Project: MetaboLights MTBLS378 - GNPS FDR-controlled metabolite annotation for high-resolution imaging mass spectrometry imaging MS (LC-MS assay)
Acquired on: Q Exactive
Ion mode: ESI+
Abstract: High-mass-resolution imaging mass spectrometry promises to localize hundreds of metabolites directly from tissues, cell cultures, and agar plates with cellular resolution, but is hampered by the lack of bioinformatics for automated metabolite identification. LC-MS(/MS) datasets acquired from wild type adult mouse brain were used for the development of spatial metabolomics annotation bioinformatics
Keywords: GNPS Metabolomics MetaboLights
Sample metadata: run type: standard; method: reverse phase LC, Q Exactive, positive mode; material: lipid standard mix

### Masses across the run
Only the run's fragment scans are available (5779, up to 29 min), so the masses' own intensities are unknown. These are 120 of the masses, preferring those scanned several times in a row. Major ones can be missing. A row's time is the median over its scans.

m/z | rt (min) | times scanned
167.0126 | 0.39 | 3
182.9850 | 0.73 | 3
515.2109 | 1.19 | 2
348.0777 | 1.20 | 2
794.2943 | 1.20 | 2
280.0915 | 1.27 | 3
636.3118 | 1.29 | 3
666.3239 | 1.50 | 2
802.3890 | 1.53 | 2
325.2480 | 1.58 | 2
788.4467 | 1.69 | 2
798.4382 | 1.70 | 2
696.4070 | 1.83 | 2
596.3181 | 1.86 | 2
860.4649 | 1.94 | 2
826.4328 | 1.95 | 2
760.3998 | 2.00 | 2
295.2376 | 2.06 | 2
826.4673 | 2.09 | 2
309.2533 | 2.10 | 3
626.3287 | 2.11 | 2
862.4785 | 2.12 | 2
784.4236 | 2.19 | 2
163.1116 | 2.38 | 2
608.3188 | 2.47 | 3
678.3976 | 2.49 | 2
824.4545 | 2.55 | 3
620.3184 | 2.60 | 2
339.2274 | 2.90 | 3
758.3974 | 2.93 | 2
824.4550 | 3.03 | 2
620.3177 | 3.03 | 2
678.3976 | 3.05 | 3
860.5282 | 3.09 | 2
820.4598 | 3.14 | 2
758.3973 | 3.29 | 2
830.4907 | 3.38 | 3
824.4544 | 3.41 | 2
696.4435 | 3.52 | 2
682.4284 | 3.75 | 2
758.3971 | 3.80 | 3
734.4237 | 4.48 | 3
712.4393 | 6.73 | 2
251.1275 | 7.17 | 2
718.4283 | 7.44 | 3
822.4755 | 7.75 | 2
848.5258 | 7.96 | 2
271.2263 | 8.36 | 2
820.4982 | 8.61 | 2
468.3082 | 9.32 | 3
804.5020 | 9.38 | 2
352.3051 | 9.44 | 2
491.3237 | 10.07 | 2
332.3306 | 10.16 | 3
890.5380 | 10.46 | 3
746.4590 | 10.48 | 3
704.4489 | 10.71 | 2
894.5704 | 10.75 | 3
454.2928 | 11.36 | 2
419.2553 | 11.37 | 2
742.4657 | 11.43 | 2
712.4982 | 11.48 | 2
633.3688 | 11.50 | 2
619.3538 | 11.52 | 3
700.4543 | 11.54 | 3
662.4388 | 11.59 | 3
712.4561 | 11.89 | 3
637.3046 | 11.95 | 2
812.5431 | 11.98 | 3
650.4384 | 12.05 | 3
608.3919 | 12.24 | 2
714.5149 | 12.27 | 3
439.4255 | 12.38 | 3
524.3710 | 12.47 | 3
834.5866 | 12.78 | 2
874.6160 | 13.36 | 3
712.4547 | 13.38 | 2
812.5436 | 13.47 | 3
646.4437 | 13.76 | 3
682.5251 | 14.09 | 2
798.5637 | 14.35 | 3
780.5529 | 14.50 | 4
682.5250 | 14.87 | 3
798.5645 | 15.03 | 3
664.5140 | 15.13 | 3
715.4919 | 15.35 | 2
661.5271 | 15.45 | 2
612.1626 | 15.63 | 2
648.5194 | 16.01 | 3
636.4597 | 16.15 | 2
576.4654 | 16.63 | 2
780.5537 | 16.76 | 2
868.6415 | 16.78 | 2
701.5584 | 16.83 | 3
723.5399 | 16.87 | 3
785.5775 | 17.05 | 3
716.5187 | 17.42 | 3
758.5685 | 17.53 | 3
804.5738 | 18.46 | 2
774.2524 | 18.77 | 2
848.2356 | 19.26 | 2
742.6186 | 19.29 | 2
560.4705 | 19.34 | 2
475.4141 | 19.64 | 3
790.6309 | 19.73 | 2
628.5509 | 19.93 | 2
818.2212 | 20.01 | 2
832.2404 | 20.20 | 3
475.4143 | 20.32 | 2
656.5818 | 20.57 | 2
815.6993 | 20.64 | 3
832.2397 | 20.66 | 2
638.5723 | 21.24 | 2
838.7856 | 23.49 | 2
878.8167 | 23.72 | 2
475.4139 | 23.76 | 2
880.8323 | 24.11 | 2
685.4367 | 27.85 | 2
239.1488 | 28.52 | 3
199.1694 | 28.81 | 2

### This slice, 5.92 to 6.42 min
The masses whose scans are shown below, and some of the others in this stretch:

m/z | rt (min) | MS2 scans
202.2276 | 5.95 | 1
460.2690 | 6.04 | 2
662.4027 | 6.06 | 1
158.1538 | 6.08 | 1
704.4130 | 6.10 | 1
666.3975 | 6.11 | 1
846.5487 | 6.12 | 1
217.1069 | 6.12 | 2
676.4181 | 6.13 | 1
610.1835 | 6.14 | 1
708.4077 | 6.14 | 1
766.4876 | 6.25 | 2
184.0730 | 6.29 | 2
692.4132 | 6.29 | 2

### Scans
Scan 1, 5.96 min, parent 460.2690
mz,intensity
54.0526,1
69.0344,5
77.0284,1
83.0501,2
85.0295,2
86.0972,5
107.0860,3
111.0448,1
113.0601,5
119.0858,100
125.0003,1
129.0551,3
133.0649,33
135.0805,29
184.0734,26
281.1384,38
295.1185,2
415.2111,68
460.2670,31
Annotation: Small ions: 119.0858 C9H11+, 113.0601 C6H9O2+, 69.0344 C4H5O+. No formula scored well. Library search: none.

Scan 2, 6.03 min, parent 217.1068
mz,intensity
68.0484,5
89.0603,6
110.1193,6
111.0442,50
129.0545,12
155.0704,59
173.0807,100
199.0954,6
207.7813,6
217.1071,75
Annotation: Ion formula C10H17O5+; adduct and structure open. This scan alone may not settle the call. (p = 0.93).
Peaks: m/z 89.0603 C4H9O2+ loss of C6H8O3 | m/z 111.0442 C6H7O2+ loss of C4H10O3 | m/z 129.0545 C6H9O3+ loss of C4H8O2 | m/z 155.0704 C8H11O3+ loss of C2H6O2 | m/z 173.0807 C8H13O4+ loss of C2H4O | m/z 217.1071 C10H17O5+ (precursor)
Ranked candidates: bis(2-hydroxyethyl) hexanedioate, O=C(CCCCC(=O)OCCO)OCCO as [M+H-H2O]+ 0.11 | Lactone G (AA-DEG), O=C1CCCCC(=O)OCCOCCO1 as [M+H]+ 0.11 | 6-[2-(2-hydroxyethoxy)ethoxy]-6-oxohexanoic acid, O=C(O)CCCCC(=O)OCCOCCO as [M+H-H2O]+ 0.08 | none of these 0.70

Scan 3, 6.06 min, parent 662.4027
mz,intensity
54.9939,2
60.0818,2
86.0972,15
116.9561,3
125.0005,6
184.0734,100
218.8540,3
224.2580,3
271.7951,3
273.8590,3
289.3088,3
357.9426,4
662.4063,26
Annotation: Best ion formula, uncertain: C33H61NO10P+.
Peaks: m/z 86.0972 C5H12N+ | m/z 662.4063 C33H61NO10P+ (precursor)

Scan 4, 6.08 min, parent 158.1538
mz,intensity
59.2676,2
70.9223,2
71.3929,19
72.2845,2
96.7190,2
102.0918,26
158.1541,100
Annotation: Ion C9H20NO+, likely [M+H]+ of C9H19NO; structure open. This scan alone may not settle the call. (p = 0.88).
Peaks: m/z 102.0918 C5H12NO+ loss of C4H8 | m/z 158.1541 C9H20NO+ (precursor)

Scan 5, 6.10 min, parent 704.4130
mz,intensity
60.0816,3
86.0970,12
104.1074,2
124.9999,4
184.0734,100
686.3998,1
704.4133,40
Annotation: Best ion formula, uncertain: C35H63NO11P+.
Peaks: m/z 86.0970 C5H12N+ | m/z 704.4133 C35H63NO11P+ (precursor)

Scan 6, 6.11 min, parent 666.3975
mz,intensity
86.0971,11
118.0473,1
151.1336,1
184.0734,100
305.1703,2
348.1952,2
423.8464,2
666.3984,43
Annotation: Probably PC 24:2;O3, C32H60NO11P, as [M+H]+. (p = 0.75).
Peaks: m/z 86.0971 C5H12N+ | m/z 666.3984 C32H61NO11P+ (precursor)

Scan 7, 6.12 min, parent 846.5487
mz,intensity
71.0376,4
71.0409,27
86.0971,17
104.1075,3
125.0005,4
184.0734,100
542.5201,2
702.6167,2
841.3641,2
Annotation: Best ion formula, uncertain: C44H81NO12P+. (p = 0.51).
Peaks: m/z 86.0971 C5H12N+

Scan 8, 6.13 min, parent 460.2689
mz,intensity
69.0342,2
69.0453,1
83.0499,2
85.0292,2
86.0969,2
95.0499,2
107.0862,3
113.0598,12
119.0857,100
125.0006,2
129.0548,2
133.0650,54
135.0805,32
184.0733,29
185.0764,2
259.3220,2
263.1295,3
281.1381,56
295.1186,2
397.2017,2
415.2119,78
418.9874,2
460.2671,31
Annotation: Best ion formula, uncertain: C26H38NO6+. (p = 0.50).
Peaks: m/z 113.0598 C6H9O2+ | m/z 119.0857 C9H11+ | m/z 133.0650 C9H9O+ | m/z 135.0805 C9H11O+ | m/z 415.2119 C24H31O6+ loss of C2H7N | m/z 460.2671 C26H38NO6+ (precursor)

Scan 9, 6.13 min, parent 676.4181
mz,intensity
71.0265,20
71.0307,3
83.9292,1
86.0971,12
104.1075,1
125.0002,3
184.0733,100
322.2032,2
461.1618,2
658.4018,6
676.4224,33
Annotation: Probably PC 26:3;O2, C34H62NO10P, as [M+H]+. (p = 0.84).
Peaks: m/z 86.0971 C5H12N+ | m/z 676.4224 C34H63NO10P+ (precursor)

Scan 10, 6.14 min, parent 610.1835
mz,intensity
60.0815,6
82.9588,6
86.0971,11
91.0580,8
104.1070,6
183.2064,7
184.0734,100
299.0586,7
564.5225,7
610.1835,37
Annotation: Small ions: 104.1070 C5H14NO+, 86.0971 C5H12N+, 60.0815 C3H10N+. No formula scored well. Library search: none.

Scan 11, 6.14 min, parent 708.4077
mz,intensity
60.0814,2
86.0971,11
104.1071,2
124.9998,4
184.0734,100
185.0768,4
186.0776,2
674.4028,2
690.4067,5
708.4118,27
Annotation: A weak lead: PC 26:3;O4, C34H62NO12P, [M+H]+. (p = 0.68).
Peaks: m/z 86.0971 C5H12N+ | m/z 708.4118 C34H63NO12P+ (precursor)

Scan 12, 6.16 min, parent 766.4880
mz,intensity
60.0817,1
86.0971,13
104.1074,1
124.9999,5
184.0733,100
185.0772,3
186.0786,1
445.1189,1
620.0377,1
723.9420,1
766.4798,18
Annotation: Best ion formula, uncertain: C38H73NO12P+. (p = 0.66).
Peaks: m/z 86.0971 C5H12N+
Ranked candidates: CCCCCCCCCCOC(=O)CCCC(=O)OCC(COP(=O)([O-])OCC[N+](C)(C)C)OC(=O)CCCC(=O)OCCCCCCCCCC as [M+H]+ 0.17 | CCCCCCCOC(=O)CCCCCCC(=O)OCC(COP(=O)(O)OCC[N+](C)(C)C)OC(=O)CCCCCCC(=O)OCCCCCCC as [M]+ 0.09 | none of these 0.74

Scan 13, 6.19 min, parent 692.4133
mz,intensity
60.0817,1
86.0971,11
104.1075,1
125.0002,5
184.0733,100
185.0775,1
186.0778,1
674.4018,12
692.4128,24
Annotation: Ion C34H63NO11P+, likely [M+H]+ of C34H62NO11P; structure open. (p = 0.88). Likely class: Glycerophospholipids.
Peaks: m/z 86.0971 C5H12N+ | m/z 692.4128 C34H63NO11P+ (precursor)

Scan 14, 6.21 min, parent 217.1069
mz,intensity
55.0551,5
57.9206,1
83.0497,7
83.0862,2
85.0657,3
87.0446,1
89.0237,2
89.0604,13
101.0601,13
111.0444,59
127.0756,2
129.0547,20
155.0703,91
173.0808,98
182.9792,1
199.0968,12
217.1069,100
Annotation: Ion formula C10H17O5+; adduct and structure open. (p = 0.99).
Peaks: m/z 55.0551 C4H7+ loss of C6H10O5 | m/z 83.0497 C5H7O+ loss of C5H10O4 | m/z 89.0604 C4H9O2+ loss of C6H8O3 | m/z 101.0601 C5H9O2+ loss of C5H8O3 | m/z 111.0444 C6H7O2+ loss of C4H10O3 | m/z 129.0547 C6H9O3+ loss of C4H8O2 | m/z 155.0703 C8H11O3+ loss of C2H6O2 | m/z 173.0808 C8H13O4+ loss of C2H4O | m/z 199.0968 C10H15O4+ loss of H2O | m/z 217.1069 C10H17O5+ (precursor)

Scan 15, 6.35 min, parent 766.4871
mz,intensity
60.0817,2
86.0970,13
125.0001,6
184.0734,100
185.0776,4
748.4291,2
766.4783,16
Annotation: Best ion formula, uncertain: C38H73NO12P+. (p = 0.66).
Peaks: m/z 86.0970 C5H12N+
Ranked candidates: CCCCCCCCCCOC(=O)CCCC(=O)OCC(COP(=O)([O-])OCC[N+](C)(C)C)OC(=O)CCCC(=O)OCCCCCCCCCC as [M+H]+ 0.17 | CCCCCCCOC(=O)CCCCCCC(=O)OCC(COP(=O)(O)OCC[N+](C)(C)C)OC(=O)CCCCCCC(=O)OCCCCCCC as [M]+ 0.09 | none of these 0.74

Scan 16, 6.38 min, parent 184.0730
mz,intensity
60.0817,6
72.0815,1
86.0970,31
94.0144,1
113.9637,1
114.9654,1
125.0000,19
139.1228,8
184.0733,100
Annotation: Ion formula C5H15NO4P+; adduct and structure open. (p = 1.00).
Peaks: m/z 60.0817 C3H10N+ loss of C2H5O4P | m/z 86.0970 C5H12N+ loss of H3PO4
Ranked candidates for C5H14NO4P [M]+: Phosphocholine, C[N+](C)(C)CCOP(=O)([O-])O 0.47 | none of these 0.53

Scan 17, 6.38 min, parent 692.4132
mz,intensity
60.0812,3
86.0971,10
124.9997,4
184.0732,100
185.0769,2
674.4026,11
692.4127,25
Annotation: Ion C34H63NO11P+, likely [M+H]+ of C34H62NO11P; structure open. (p = 0.88).
Peaks: m/z 86.0971 C5H12N+ | m/z 692.4127 C34H63NO11P+ (precursor)

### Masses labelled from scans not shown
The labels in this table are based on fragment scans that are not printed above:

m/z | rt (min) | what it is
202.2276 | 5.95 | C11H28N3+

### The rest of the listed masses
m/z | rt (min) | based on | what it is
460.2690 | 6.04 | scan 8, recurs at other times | tentatively C26H38NO6+ (perhaps background, or a peak's tail)
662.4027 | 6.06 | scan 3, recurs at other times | tentatively C33H61NO10P+ (perhaps background, or a peak's tail)
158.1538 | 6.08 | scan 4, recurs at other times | probably C9H19NO [M+H]+ (perhaps background, or a peak's tail)
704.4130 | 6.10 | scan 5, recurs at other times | tentatively C35H63NO11P+ (perhaps background, or a peak's tail)
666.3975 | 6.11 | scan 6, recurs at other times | likely PC 24:2;O3, C32H60NO11P [M+H]+ (perhaps background, or a peak's tail)
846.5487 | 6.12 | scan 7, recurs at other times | tentatively C44H81NO12P+ (perhaps background, or a peak's tail)
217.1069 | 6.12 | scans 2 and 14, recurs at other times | probably C10H17O5+ (perhaps background, or a peak's tail)
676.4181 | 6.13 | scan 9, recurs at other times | likely PC 26:3;O2, C34H62NO10P [M+H]+ (perhaps background, or a peak's tail)
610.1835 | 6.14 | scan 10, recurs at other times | unlabelled (perhaps background, or a peak's tail)
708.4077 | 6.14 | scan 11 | tentatively PC 26:3;O4, C34H62NO12P [M+H]+
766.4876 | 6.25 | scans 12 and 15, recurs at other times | tentatively C38H73NO12P+ (perhaps background, or a peak's tail)
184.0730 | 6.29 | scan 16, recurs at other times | C5H15NO4P+ (perhaps background, or a peak's tail)
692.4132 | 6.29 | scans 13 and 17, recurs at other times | probably C34H62NO11P [M+H]+ (perhaps background, or a peak's tail)